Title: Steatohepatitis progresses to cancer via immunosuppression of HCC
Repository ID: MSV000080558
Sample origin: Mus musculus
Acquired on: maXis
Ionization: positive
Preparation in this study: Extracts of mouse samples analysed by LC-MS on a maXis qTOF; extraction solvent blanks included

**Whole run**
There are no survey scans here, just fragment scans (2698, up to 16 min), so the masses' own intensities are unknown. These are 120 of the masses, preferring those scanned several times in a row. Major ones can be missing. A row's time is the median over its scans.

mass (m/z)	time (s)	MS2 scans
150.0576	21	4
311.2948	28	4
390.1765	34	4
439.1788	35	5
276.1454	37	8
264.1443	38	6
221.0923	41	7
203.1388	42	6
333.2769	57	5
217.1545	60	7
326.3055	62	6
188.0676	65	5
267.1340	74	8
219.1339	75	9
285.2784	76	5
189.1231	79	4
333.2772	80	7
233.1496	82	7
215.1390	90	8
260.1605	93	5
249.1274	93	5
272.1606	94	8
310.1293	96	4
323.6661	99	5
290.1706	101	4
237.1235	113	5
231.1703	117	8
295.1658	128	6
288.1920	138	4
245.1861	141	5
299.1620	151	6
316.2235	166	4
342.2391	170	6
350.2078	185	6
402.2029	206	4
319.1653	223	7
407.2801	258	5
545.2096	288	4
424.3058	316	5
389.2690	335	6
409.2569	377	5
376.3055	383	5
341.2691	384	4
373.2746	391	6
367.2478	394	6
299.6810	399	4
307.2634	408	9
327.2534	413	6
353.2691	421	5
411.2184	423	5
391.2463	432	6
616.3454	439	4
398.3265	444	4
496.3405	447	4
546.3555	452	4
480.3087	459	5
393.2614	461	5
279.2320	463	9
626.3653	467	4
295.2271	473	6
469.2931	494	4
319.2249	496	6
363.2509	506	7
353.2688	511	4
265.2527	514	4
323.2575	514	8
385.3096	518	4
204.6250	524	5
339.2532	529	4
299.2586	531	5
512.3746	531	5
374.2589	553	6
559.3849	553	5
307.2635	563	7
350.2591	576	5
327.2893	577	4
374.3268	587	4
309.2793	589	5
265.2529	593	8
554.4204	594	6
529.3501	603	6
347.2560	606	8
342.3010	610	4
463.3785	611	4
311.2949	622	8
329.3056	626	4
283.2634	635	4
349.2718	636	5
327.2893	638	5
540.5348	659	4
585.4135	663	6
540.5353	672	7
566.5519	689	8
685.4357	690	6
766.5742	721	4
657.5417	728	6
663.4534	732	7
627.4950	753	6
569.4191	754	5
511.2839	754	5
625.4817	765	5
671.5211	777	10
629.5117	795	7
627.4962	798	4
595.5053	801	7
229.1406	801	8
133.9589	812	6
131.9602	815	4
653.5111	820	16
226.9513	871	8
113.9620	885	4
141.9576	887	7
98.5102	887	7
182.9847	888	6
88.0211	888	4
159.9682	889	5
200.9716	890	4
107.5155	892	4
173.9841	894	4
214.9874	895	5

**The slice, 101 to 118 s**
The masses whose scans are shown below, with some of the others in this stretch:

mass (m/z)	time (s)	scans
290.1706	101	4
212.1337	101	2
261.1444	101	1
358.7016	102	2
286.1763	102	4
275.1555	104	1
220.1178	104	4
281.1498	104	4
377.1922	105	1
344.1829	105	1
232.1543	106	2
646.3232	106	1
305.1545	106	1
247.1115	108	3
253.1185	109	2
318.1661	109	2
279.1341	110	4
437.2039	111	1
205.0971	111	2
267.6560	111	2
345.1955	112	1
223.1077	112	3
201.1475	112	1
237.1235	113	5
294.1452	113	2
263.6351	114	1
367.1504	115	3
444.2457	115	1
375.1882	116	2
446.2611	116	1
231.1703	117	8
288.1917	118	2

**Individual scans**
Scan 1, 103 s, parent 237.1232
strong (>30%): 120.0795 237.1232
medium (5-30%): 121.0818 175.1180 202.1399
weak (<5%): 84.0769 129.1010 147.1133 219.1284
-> C12H17N2O3+; most likely C12H16N2O3 as [M+H]+. No structure assigned. A better scan would help confirm this. Estimated probability 0.92.
Annotated peaks:
- 120.0795 C8H10N+ loss of C4H7NO3
- 129.1010 C6H13N2O+ loss of C6H4O2
- 237.1232 C12H17N2O3+ (precursor)

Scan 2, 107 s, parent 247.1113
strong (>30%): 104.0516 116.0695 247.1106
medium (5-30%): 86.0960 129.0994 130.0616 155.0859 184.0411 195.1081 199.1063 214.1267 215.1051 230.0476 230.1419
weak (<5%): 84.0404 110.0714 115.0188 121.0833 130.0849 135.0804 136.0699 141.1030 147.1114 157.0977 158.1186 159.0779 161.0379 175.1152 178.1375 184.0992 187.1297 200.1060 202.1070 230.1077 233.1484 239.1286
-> C10H19N2O3S+; most likely C10H18N2O3S as [M+H]+. No structure assigned. Estimated probability 0.75.
Annotated peaks:
- 86.0960 C5H12N+ loss of C5H7NO3S
- 104.0516 C4H10NS+ loss of C6H9NO3
- 116.0695 C5H10NO2+ loss of C5H9NOS
- 130.0849 C6H12NO2+ loss of C4H7NOS
- 135.0804 C9H11O+
- 147.1114 C6H15N2O2+ loss of C4H4OS
- 175.1152 C9H19OS+ loss of CN2O2
- 184.0411 C8H10NO2S+
- 199.1063 C9H15N2O3+ loss of CH4S
- 247.1106 C10H19N2O3S+ (precursor)
Ranked candidates for C10H18N2O3S [M+H]+:
- Methionylproline, CSCCC(N)C(=O)N1CCCC1C(=O)O (38%)
- none of these (62%)

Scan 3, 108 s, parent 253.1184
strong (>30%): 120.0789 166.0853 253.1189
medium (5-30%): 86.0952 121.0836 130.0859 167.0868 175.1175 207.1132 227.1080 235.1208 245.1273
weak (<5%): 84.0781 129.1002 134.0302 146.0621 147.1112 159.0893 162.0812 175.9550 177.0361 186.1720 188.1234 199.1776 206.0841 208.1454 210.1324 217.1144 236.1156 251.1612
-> The ion is C12H17N2O4+. A better scan would help confirm this.

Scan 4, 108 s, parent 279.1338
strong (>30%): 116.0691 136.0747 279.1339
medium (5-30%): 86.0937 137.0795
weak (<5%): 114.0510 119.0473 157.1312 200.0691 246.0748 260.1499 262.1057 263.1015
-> C14H19N2O4+; most likely C14H18N2O4 as [M+H]+. No structure assigned. Estimated probability 0.87. Likely class: Carboxylic acids and derivatives. A better scan would help confirm this.
Annotated peaks:
- 136.0747 C8H10NO+ loss of C6H9NO3
- 279.1339 C14H19N2O4+ (precursor)

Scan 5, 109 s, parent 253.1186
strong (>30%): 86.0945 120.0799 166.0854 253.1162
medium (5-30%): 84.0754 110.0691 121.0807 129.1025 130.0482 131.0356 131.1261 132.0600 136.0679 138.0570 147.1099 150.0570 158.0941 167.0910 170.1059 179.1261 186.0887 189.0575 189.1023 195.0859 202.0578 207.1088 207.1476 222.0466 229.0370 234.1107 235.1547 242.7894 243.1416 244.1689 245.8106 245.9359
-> Tentatively Ser-phe, NC(CO)C(=O)NC(Cc1ccccc1)C(=O)O or a related isomer (C12H16N2O4, [M+H]+).

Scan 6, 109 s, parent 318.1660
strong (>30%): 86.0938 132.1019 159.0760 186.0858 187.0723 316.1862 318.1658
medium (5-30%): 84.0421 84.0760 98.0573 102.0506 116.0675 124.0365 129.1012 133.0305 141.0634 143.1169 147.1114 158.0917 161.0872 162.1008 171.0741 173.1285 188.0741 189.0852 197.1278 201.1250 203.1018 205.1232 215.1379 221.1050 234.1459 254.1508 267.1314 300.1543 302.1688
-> C13H24N3O6+; most likely C13H23N3O6 as [M+H]+. No structure assigned. Estimated probability 0.97.
Annotated peaks:
- 129.1012 C6H13N2O+ loss of C7H11NO5
- 132.1019 C6H14NO2+ loss of C7H10N2O4
- 143.1169 C7H15N2O+ loss of C6H9NO5
- 147.1114 C6H15N2O2+ loss of C7H9NO4
- 158.0917 C6H12N3O2+ loss of C7H12O4
- 159.0760 C6H11N2O3+ loss of C7H13NO3
- 173.1285 C8H17N2O2+ loss of C5H7NO4
- 186.0858 C7H12N3O3+ loss of C6H12O3
- 197.1278 C10H17N2O2+ loss of C3H7NO4
- 201.1250 C12H15N3+•
- 203.1018 C8H15N2O4+ loss of C5H9NO2
- 215.1379 C10H19N2O3+ loss of C3H5NO3
- 300.1543 C13H22N3O5+ loss of H2O
- 318.1658 C13H24N3O6+ (precursor)

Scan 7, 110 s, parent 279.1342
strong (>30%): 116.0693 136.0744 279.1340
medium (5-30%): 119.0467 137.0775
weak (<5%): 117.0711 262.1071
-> C14H19N2O4+; most likely C14H18N2O4 as [M+H]+. No structure assigned. Estimated probability 0.87. Likely class: Carboxylic acids and derivatives. A better scan would help confirm this.
Annotated peaks:
- 116.0693 C5H10NO2+ loss of C9H9NO2
- 136.0744 C8H10NO+ loss of C6H9NO3
- 262.1071 C14H16NO4+ loss of NH3
- 279.1340 C14H19N2O4+ (precursor)

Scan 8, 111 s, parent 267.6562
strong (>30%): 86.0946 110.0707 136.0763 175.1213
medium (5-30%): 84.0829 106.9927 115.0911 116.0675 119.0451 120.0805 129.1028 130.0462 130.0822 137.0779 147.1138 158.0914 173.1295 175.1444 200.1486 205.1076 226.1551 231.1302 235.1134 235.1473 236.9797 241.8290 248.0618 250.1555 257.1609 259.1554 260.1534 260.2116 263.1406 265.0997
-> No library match. No confident formula.

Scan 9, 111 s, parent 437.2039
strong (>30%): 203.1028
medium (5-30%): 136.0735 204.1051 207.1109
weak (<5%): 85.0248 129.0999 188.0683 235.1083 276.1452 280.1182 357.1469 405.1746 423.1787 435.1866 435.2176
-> C20H29N4O7+; most likely C20H28N4O7 as [M+H]+. No structure assigned. Estimated probability 0.89.
Annotated peaks:
- 136.0735 C6H8N4+•
- 203.1028 C8H15N2O4+
- 280.1182 C14H18NO5+ loss of C6H11N3O2
- 405.1746 C19H25N4O6+ loss of CH4O
Ranked candidates for C20H28N4O7 [M+H]+:
- CC(N)C(=O)NC(Cc1ccc(O)cc1)C(=O)N1CCCC1C(=O)NC(CO)C(=O)O (in silico) (21%)
- none of these (79%)

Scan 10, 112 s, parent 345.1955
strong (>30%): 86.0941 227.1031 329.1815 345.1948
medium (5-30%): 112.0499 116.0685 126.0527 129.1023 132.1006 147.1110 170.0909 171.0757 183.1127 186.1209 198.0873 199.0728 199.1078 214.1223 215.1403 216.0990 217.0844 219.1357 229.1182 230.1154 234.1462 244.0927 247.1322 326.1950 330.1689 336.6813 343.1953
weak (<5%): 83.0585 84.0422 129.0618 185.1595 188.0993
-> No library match. No confident formula. By mass alone: 171.0757 C7H11N2O3+, 129.1023 C6H13N2O+, 112.0499 C4H6N3O+.

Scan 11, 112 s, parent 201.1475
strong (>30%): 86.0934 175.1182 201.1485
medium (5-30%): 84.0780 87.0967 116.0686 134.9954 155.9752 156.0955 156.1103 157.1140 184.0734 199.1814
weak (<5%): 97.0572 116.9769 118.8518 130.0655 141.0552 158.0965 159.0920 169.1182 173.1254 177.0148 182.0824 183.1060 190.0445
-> Ion formula probably C11H21O3+. May be an in-source fragment. Some main peaks are unassigned, so the spectrum may be mixed.

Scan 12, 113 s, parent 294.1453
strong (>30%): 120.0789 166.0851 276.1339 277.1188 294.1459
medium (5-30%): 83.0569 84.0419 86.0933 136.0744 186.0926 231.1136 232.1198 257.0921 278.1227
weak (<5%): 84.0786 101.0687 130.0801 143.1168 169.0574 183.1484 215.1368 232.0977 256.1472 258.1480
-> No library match. No confident formula. Precursor loses NH3 to 277.1188, H2O to 276.1339.

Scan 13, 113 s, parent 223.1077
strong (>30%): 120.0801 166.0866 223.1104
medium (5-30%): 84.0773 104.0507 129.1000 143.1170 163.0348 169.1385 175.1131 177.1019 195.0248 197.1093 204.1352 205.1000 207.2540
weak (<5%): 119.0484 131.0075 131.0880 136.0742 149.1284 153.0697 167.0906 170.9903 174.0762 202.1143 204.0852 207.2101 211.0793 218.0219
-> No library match. No confident formula. Precursor loses CH2O2 to 177.1019. By mass alone: 120.0801 C8H10N+. Possible markers: 120.0801 (phenylalanine immonium).

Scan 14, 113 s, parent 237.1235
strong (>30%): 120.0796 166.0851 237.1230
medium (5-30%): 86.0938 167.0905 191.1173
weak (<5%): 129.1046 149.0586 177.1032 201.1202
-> C12H17N2O3+; most likely C12H16N2O3 as [M+H]+. No structure assigned. Estimated probability 0.93. Likely class: Carboxylic acids and derivatives. A better scan would help confirm this.
Annotated peaks:
- 120.0796 C8H10N+ loss of C4H7NO3
- 166.0851 C9H12NO2+ loss of C3H5NO
- 191.1173 C11H15N2O+ loss of CH2O2
- 237.1230 C12H17N2O3+ (precursor)
Ranked candidates for C12H16N2O3 [M+H]+:
- Ala-phe, CC(N)C(=O)NC(Cc1ccccc1)C(=O)O (23%)
- beta-Ala-Phe, NCCC(=O)NC(Cc1ccccc1)C(=O)O (5%)
- none of these (72%)

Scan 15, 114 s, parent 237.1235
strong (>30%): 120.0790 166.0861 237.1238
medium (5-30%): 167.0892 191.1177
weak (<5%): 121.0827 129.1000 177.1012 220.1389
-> C12H17N2O3+; most likely C12H16N2O3 as [M+H]+. No structure assigned. Estimated probability 0.93. Likely class: Carboxylic acids and derivatives. A better scan would help confirm this.
Annotated peaks:
- 166.0861 C9H12NO2+ loss of C3H5NO
- 191.1177 C11H15N2O+ loss of CH2O2
- 237.1238 C12H17N2O3+ (precursor)
Ranked candidates for C12H16N2O3 [M+H]+:
- Ala-phe, CC(N)C(=O)NC(Cc1ccccc1)C(=O)O (23%)
- beta-Ala-Phe, NCCC(=O)NC(Cc1ccccc1)C(=O)O (5%)
- none of these (72%)

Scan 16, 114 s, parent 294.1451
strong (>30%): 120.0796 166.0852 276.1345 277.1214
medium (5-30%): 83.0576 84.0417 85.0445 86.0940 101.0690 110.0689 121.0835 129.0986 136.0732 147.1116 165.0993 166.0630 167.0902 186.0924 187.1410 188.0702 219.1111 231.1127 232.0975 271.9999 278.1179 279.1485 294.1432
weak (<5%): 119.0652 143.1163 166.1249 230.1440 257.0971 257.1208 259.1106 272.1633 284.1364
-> C14H20N3O4+; most likely C14H19N3O4 as [M+H]+. No structure assigned. A better scan would help confirm this. Estimated probability 0.75.
Annotated peaks:
- 120.0796 C8H10N+ loss of C6H10N2O4
- 147.1116 C6H15N2O2+ loss of C8H5NO2
- 166.0852 C9H12NO2+ loss of C5H8N2O2
- 188.0702 C11H10NO2+ loss of C3H10N2O2
- 219.1111 C12H15N2O2+ loss of C2H5NO2
- 231.1127 C13H15N2O2+ loss of CH5NO2
- 276.1345 C14H18N3O3+ loss of H2O
- 294.1432 C14H20N3O4+ (precursor)
Ranked candidates for C14H19N3O4 [M+H]+:
- Gln-Phe, NC(=O)CCC(N)C(=O)NC(Cc1ccccc1)C(=O)O (12%)
- Phe-Gln, NC(=O)CCC(NC(=O)C(N)Cc1ccccc1)C(=O)O (3%)
- none of these (85%)

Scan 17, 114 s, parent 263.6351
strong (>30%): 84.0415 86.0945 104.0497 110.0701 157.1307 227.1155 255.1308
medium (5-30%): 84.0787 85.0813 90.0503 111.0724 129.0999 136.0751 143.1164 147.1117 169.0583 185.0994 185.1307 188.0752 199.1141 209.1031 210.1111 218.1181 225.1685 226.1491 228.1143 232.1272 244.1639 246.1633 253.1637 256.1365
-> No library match. No confident formula.

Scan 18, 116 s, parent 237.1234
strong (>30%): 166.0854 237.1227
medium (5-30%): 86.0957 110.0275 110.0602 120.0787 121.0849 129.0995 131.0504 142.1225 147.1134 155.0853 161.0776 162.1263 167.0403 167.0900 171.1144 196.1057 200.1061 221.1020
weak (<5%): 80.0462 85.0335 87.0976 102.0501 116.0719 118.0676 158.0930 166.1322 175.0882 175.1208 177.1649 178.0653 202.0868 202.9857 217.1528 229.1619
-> C12H17N2O3+; most likely C12H16N2O3 as [M+H]+. No structure assigned. Estimated probability 0.88. Likely class: Carboxylic acids and derivatives.
Annotated peaks:
- 86.0957 C5H12N+ loss of C7H5NO3
- 110.0602 C6H8NO+ loss of C6H9NO2
- 162.1263 C11H16N+ loss of CHNO3
- 166.0854 C9H12NO2+ loss of C3H5NO
- 237.1227 C12H17N2O3+ (precursor)
Ranked candidates for C12H16N2O3 [M+H]+:
- beta-Ala-Phe, NCCC(=O)NC(Cc1ccccc1)C(=O)O (7%)
- Ala-phe, CC(N)C(=O)NC(Cc1ccccc1)C(=O)O (6%)
- none of these (87%)

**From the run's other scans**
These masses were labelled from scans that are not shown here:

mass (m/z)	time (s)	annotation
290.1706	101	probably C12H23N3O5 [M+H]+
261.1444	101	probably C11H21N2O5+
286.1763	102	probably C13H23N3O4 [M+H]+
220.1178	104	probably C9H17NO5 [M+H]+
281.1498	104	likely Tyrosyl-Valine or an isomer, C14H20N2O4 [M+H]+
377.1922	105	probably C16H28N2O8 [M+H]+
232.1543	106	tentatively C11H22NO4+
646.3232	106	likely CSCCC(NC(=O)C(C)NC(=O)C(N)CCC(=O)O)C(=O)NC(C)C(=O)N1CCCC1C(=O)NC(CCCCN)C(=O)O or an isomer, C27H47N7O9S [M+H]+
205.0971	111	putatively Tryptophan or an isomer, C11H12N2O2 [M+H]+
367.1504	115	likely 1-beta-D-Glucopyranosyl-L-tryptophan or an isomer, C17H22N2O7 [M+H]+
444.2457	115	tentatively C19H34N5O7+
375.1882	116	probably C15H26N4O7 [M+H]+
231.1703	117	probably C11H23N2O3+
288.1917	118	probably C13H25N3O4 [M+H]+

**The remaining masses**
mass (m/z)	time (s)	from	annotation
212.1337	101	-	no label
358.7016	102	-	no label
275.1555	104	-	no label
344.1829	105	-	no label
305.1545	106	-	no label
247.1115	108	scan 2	probably C10H18N2O3S [M+H]+
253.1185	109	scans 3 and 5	tentatively Ser-phe or an isomer, C12H16N2O4 [M+H]+
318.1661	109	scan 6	probably C13H23N3O6 [M+H]+
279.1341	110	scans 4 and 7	probably C14H18N2O4 [M+H]+
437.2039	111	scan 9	probably C20H28N4O7 [M+H]+
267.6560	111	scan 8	no label
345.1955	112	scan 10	no label
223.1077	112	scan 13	no label
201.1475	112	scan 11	tentatively C11H21O3+ (the spectrum may be mixed)
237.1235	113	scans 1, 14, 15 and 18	probably C12H16N2O3 [M+H]+
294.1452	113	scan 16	probably C14H19N3O4 [M+H]+
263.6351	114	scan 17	no label
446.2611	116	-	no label